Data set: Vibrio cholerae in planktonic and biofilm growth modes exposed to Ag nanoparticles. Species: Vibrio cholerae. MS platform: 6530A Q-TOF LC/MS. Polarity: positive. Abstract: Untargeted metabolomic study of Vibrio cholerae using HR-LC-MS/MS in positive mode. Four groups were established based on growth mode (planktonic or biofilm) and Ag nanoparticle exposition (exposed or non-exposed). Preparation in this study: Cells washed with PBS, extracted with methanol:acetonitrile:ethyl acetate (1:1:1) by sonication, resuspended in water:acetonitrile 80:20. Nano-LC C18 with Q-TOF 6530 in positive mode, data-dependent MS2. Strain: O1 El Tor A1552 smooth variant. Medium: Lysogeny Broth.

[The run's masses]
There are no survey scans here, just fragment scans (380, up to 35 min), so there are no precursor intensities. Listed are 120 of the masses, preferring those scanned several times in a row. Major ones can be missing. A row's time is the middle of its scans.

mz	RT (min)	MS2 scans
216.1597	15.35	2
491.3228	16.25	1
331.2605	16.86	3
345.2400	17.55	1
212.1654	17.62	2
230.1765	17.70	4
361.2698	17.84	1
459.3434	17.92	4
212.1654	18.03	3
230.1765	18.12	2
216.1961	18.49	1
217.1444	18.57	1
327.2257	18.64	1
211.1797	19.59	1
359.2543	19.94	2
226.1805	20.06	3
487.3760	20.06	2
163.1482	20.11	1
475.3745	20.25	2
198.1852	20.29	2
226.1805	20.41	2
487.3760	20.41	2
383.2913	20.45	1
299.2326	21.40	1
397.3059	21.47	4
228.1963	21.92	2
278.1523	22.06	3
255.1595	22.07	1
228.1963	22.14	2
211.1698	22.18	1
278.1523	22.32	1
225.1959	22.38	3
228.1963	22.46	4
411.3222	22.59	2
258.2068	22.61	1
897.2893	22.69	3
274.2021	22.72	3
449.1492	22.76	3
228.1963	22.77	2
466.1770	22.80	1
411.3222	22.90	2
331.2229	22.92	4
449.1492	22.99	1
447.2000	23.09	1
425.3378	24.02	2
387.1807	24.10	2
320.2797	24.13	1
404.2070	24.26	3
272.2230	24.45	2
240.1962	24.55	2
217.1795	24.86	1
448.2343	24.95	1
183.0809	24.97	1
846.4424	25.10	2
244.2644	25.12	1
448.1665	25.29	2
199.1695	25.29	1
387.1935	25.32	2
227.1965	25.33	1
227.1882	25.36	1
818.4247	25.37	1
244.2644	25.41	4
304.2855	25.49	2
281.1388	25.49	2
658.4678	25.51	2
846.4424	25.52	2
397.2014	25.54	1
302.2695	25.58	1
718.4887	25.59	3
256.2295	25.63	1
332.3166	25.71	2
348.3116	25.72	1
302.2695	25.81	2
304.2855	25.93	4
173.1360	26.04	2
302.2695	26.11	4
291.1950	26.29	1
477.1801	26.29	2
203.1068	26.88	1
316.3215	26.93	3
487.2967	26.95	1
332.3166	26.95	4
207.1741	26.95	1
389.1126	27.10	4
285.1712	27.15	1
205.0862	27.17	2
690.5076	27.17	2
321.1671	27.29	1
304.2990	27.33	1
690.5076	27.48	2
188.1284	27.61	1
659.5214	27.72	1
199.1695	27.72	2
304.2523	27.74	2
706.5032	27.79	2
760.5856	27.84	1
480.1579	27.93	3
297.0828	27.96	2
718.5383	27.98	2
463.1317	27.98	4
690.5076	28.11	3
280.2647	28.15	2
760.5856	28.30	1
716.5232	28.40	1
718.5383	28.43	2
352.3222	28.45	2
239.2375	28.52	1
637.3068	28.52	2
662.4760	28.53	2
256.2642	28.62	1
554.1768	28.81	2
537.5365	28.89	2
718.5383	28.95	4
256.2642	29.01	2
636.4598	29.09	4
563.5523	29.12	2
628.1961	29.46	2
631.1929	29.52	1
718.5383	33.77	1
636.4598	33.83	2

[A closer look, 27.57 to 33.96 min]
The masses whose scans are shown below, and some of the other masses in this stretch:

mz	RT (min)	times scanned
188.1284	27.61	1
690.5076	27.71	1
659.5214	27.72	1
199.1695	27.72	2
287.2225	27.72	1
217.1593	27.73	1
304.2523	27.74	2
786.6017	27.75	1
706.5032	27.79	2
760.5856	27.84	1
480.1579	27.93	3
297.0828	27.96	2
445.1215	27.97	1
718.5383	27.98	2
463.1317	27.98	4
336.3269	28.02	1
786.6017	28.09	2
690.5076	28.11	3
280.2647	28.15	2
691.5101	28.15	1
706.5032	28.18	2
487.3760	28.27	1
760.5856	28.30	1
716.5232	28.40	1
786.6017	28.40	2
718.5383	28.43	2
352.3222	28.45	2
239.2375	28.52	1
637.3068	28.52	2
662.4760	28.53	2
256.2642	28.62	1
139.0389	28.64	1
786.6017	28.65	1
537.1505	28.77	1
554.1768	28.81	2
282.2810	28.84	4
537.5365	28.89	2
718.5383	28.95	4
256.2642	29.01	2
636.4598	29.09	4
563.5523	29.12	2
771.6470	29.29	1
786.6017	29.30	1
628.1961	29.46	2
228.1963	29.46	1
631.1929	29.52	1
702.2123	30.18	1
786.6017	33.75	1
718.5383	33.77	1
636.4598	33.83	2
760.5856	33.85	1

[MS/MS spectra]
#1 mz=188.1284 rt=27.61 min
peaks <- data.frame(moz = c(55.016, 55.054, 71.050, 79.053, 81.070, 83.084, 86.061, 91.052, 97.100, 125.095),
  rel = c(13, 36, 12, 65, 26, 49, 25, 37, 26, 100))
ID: Ion C9H18NO3+, likely [M+H]+ of C9H17NO3; structure open. Estimated probability 0.95. Class: Fatty Acyls.
Ranked candidates for C9H17NO3 [M+H]+: 9-amino-9-oxononanoic acid, NC(=O)CCCCCCCC(=O)O, p=0.48; none of these, p=0.52

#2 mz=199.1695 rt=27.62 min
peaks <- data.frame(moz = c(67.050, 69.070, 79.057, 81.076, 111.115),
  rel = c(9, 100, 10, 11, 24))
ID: Ion C12H23O2+, likely [M+H]+ of C12H22O2; structure open. Estimated probability 0.78.
Ranked candidates for C12H22O2 [M+H]+: 5-Dodecanolide, CCCCCCCC1CCCC(=O)O1, p=0.30; 1-Octen-3-yl butyrate, C=CC(CCCCC)OC(=O)CCC, p=0.04; none of these, p=0.66

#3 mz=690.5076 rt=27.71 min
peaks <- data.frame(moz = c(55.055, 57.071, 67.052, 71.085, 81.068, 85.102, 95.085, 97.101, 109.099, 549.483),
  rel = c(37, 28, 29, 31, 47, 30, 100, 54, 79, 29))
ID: [M+H]+ of PE 32:1, C37H72NO8P. Estimated probability 0.93.

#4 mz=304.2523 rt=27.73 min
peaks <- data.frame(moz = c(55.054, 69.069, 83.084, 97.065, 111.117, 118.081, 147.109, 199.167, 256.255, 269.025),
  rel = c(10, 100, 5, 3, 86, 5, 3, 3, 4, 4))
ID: Ion formula probably C16H34NO4+. Estimated probability 0.69.
Ranked candidates for C16H30O4 [M+NH4]+: 2,2,4-Trimethyl-1,3-pentadienol diisobutyrate, CC(C)C(=O)OCC(C)(C)C(OC(=O)C(C)C)C(C)C, p=0.41; [2,2,4-trimethyl-3-(2-methylpropanoyloxy)pentyl] butanoate, CCCC(=O)OCC(C)(C)C(OC(=O)C(C)C)C(C)C, p=0.03; none of these, p=0.56

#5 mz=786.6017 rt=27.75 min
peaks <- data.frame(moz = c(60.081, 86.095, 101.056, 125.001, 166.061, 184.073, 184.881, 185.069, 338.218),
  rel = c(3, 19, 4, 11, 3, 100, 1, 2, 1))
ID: Fragments are those of a phosphatidylcholine. Mass fits PC 36:2, C44H84NO8P, as [M+H]+.

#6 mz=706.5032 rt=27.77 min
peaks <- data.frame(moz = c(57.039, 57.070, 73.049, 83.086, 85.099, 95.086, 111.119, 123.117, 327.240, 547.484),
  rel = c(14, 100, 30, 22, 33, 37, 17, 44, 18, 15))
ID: By mass alone: 123.117 C9H15+, 95.086 C7H11+, 83.086 C6H11+, 57.070 C4H9+. Candidate ion formulas, none certain: C37H73NO9P+, score 0.16.

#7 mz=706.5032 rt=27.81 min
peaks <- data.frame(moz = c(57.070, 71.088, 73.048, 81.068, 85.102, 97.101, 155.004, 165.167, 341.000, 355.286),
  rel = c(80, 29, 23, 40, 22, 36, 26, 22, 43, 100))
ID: By mass alone: 97.101 C7H13+, 57.070 C4H9+.

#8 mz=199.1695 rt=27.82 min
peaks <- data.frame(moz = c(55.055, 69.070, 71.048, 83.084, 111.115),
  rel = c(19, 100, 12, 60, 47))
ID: The ion is C12H23O2+. Estimated probability 1.00.

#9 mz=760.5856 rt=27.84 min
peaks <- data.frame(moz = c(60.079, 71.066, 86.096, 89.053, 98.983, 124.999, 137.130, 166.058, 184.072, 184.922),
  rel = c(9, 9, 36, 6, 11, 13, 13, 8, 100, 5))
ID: [M+H]+ of PC 34:1, C42H82NO8P (rule-based lipid annotation).

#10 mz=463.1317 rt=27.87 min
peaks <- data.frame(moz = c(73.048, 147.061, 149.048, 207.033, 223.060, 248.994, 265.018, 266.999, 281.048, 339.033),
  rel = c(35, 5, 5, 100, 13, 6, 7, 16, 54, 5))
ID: Reads as siloxane background ion. Estimated probability 0.95.

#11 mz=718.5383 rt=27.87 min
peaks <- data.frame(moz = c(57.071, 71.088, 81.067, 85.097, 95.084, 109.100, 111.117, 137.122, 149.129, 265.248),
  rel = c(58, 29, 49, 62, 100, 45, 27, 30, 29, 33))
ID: The ion is C39H77NO8P+. A better scan would help confirm this. Some main peaks are unassigned, so the spectrum may be mixed.

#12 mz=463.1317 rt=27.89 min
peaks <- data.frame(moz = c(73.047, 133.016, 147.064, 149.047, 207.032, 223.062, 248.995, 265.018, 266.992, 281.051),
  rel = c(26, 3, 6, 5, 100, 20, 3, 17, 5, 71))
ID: Reads as siloxane background ion. Estimated probability 0.95.

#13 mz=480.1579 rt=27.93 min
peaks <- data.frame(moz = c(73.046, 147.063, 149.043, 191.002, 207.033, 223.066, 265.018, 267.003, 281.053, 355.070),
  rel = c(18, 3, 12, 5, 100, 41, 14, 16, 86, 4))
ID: Reads as siloxane background ion. Estimated probability 0.95.

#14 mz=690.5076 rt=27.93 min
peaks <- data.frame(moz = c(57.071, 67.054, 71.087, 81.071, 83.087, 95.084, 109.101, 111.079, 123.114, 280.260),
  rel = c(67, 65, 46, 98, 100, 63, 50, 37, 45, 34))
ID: The ion is C37H73NO8P+.

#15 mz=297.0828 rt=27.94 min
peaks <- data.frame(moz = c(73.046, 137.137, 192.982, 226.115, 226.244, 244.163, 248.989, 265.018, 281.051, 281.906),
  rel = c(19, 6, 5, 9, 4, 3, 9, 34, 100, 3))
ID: Reads as siloxane background ion. Estimated probability 0.95.

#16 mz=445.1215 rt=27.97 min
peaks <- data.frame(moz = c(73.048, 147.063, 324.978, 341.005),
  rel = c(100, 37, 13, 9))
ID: Reads as siloxane background ion. Estimated probability 0.95.

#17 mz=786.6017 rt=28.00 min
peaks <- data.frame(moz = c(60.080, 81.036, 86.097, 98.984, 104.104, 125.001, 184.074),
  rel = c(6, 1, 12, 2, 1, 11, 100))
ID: [M+H]+ of PC 36:2, C44H84NO8P (rule-based lipid annotation).

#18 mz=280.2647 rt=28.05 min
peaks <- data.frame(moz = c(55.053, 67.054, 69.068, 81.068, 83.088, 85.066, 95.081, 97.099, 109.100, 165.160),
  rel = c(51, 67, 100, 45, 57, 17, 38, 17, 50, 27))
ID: The ion is C18H34NO+. A better scan would help confirm this. Some main peaks are unassigned, so the spectrum may be mixed.

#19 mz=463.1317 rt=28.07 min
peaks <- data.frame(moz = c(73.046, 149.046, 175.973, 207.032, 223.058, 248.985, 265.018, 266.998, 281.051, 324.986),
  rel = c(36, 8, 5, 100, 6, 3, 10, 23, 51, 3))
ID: Reads as siloxane background ion. Estimated probability 0.95.

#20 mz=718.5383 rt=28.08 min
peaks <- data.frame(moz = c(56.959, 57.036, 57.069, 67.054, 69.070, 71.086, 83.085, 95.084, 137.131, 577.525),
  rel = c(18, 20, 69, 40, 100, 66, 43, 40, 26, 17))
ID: The ion is C39H77NO8P+. Estimated probability 0.97. Class: Glycerophospholipids.

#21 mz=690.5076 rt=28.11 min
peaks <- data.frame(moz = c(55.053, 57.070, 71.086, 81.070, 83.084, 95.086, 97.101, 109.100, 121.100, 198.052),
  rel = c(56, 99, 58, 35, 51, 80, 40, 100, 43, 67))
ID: Ion C37H73NO8P+, likely [M+H]+ of C37H72NO8P; structure open. Estimated probability 0.98. Class: Glycerophospholipids.

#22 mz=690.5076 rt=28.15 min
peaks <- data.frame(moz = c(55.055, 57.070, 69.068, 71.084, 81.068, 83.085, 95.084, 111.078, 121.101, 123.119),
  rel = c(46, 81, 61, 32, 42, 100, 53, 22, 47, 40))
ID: The ion is C37H73NO8P+. Estimated probability 1.00. Class: Glycerophospholipids.

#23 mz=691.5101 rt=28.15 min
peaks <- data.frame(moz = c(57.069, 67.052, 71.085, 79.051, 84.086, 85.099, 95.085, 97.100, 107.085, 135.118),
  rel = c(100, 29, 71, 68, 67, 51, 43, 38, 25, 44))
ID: Ion formula probably C37H73NO8P+. What was isolated is the M+1 isotope of that ion.

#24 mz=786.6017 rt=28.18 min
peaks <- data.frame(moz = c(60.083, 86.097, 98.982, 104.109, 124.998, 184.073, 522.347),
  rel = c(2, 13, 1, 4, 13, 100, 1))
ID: Fragments are those of a phosphatidylcholine. Mass fits PC 36:2, C44H84NO8P, as [M+H]+. Sum composition; the individual chains are not resolved.

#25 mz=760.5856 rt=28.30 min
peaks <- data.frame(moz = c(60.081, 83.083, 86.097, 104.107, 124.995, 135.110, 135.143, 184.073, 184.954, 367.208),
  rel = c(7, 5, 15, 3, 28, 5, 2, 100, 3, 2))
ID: phosphatidylcholine; PC 34:1; C42H82NO8P; [M+H]+.

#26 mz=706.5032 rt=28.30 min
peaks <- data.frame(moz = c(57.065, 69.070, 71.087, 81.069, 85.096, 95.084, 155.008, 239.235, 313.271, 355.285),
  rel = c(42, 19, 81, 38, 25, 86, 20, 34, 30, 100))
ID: Ion formula probably C37H73NO9P+. Estimated probability 0.74. Class: Glycerophospholipids.

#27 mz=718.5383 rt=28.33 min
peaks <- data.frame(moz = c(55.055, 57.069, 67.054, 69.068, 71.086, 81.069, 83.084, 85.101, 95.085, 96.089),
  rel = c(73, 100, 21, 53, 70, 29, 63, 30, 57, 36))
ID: [M+H]+ of PE 34:1, C39H76NO8P. Estimated probability 0.90.

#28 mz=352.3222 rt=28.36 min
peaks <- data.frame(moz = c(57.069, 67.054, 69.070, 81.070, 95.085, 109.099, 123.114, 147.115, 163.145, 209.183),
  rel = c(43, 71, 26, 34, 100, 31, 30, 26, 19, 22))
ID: The ion is C22H42NO2+. Estimated probability 0.99.

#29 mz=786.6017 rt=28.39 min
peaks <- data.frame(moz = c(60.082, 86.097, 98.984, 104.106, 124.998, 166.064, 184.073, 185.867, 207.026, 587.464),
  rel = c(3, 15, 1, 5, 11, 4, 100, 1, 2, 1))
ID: Lipid: PC 36:2 (C44H84NO8P, [M+H]+). Sum composition; the individual chains are not resolved.

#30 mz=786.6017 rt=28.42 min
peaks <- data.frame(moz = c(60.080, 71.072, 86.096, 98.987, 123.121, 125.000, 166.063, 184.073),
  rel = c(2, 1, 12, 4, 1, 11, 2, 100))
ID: Fragments are those of a phosphatidylcholine. Mass fits PC 36:2, C44H84NO8P, as [M+H]+.

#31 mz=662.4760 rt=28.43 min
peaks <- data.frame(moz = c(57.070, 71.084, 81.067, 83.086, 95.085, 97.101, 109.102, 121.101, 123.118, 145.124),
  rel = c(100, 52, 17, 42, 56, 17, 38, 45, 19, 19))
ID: Ion formula probably C35H69NO8P+. Estimated probability 0.76.

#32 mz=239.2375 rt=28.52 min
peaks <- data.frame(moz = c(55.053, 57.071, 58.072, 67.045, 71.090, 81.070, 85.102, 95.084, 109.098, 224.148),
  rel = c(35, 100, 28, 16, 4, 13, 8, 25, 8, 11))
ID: Ion C16H31O+, likely [M+H]+ of C16H30O; structure open. Estimated probability 0.91.

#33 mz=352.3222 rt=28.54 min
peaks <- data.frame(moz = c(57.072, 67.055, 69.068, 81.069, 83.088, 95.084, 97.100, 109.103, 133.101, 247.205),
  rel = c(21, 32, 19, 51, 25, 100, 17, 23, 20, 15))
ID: The ion is C22H42NO2+. Estimated probability 0.99.

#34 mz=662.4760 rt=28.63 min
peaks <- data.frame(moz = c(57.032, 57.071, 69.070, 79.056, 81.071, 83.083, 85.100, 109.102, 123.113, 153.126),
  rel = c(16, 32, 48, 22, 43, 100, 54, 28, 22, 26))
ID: The ion is C35H69NO8P+. Estimated probability 0.97. Class: Glycerophospholipids.

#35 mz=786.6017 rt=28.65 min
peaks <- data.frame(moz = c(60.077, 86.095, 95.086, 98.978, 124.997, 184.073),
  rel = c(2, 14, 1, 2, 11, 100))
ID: Lipid: PC 36:2 (C44H84NO8P, [M+H]+).

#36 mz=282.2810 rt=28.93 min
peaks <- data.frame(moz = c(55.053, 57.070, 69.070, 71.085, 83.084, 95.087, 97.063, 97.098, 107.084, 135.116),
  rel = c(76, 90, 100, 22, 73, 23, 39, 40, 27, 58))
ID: The ion is C18H36NO+. May be an in-source fragment. Estimated probability 1.00.

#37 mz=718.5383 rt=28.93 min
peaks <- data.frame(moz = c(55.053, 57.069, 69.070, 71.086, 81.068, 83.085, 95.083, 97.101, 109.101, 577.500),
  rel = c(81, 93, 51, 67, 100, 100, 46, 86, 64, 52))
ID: [M+H]+ of PE 34:1, C39H76NO8P. Estimated probability 0.91.

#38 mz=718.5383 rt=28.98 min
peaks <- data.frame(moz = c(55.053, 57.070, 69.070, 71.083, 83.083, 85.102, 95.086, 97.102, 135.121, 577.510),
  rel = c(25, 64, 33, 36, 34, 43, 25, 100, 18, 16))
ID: The ion is C39H77NO8P+. Estimated probability 0.98. Class: Glycerophospholipids.

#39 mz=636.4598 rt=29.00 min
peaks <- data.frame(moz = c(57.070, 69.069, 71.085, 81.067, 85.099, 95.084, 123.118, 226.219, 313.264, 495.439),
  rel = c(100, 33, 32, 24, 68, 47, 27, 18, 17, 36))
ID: [M+H]+ of PE 28:0, C33H66NO8P (rule-based lipid annotation). Sum composition; the individual chains are not resolved.

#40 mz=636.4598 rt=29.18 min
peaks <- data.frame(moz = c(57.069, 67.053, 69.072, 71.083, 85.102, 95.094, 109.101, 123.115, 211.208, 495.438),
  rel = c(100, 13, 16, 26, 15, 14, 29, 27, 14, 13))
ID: The ion is C33H67NO8P+. Estimated probability 1.00. Class: Glycerophospholipids.

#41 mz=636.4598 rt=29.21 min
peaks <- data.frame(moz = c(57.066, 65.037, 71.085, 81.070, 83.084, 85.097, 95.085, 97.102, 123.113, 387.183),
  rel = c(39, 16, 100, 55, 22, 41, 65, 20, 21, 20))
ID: The ion is C33H67NO8P+. Estimated probability 0.98. Class: Glycerophospholipids.

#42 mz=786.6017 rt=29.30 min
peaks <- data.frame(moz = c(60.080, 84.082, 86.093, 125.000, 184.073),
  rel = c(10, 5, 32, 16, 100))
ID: phosphatidylcholine; PC 36:2; C44H84NO8P; [M+H]+. Only the total of carbons and double bonds is known.

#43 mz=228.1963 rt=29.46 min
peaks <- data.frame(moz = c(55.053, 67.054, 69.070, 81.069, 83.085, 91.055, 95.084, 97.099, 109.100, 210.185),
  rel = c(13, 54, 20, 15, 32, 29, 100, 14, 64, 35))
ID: Ion C13H26NO2+, likely [M+H]+ of C13H25NO2; structure open. Estimated probability 0.83.

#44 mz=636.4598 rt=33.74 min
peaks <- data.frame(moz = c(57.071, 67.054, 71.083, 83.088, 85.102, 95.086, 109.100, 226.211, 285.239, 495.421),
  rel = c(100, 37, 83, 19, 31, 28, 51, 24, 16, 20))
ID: The ion is C33H67NO8P+. Estimated probability 0.97. Class: Glycerophospholipids.

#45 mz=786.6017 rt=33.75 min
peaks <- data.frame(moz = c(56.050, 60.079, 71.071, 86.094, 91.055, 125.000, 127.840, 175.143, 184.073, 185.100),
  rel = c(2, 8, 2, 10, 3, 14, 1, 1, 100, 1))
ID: PC 36:2, C44H84NO8P, [M+H]+; phosphatidylcholine by its class-specific fragments. Only the total of carbons and double bonds is known.

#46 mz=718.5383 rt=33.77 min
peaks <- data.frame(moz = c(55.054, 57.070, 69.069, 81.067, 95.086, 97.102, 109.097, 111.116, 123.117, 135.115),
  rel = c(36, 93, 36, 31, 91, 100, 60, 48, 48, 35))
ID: The ion is C39H77NO8P+. Estimated probability 0.98. Class: Glycerophospholipids.

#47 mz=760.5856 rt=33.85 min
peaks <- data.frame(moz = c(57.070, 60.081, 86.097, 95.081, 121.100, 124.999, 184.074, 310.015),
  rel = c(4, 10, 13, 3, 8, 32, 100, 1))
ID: Lipid: PC 34:1 (C42H82NO8P, [M+H]+). Only the total of carbons and double bonds is known.

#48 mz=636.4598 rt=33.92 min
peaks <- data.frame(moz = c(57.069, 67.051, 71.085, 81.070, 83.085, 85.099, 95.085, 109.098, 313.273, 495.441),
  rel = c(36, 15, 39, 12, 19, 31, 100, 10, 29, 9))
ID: The ion is C33H67NO8P+. Estimated probability 0.98. Class: Glycerophospholipids.

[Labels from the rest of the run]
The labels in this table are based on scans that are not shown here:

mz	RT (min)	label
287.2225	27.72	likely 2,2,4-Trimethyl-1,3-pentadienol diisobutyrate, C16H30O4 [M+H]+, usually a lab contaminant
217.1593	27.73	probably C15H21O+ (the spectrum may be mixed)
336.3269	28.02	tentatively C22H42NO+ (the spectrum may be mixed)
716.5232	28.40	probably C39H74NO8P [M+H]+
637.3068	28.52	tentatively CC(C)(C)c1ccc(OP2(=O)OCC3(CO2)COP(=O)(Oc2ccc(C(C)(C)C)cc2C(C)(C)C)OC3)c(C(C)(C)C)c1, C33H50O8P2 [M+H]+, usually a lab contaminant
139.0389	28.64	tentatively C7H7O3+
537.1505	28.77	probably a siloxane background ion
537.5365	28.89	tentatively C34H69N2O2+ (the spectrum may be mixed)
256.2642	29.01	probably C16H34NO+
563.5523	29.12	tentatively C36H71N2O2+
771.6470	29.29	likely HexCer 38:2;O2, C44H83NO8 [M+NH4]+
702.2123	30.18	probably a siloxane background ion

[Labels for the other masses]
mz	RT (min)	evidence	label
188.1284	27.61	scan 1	probably C9H17NO3 [M+H]+
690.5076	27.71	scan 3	PE 32:1, C37H72NO8P [M+H]+
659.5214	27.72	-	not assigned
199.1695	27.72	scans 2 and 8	probably C12H22O2 [M+H]+
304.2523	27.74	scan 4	tentatively C16H34NO4+
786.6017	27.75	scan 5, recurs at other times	PC 36:2, C44H84NO8P [M+H]+ (perhaps background, or a peak's tail)
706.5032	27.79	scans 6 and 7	not assigned
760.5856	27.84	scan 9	PC 34:1, C42H82NO8P [M+H]+
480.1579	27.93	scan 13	probably a siloxane background ion
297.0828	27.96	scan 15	probably a siloxane background ion
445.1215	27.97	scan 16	probably a siloxane background ion
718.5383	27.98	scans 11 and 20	probably C39H77NO8P+ (the spectrum may be mixed)
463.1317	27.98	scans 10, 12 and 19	probably a siloxane background ion
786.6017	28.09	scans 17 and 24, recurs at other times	PC 36:2, C44H84NO8P [M+H]+ (perhaps background, or a peak's tail)
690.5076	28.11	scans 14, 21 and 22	probably C37H72NO8P [M+H]+
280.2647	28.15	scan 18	probably C18H34NO+ (the spectrum may be mixed)
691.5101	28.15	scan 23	perhaps an isotope peak of C37H73NO8P+
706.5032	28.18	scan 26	tentatively C37H73NO9P+
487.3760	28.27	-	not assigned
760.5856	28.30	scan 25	PC 34:1, C42H82NO8P [M+H]+
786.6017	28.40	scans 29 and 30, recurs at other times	PC 36:2, C44H84NO8P [M+H]+ (perhaps background, or a peak's tail)
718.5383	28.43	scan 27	PE 34:1, C39H76NO8P [M+H]+
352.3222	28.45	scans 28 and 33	C22H42NO2+
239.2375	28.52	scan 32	probably C16H30O [M+H]+
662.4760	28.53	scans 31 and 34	tentatively C35H69NO8P+
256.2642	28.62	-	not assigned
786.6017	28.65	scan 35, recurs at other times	PC 36:2, C44H84NO8P [M+H]+ (perhaps background, or a peak's tail)
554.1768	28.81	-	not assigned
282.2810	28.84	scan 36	C18H36NO+
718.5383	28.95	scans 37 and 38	PE 34:1, C39H76NO8P [M+H]+
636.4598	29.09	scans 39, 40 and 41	PE 28:0, C33H66NO8P [M+H]+
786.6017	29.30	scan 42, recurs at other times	PC 36:2, C44H84NO8P [M+H]+ (perhaps background, or a peak's tail)
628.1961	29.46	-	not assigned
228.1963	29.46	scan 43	probably C13H25NO2 [M+H]+
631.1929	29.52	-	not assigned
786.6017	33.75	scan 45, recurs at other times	PC 36:2, C44H84NO8P [M+H]+ (perhaps background, or a peak's tail)
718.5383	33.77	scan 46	C39H77NO8P+
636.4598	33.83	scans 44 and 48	C33H67NO8P+
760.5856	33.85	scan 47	PC 34:1, C42H82NO8P [M+H]+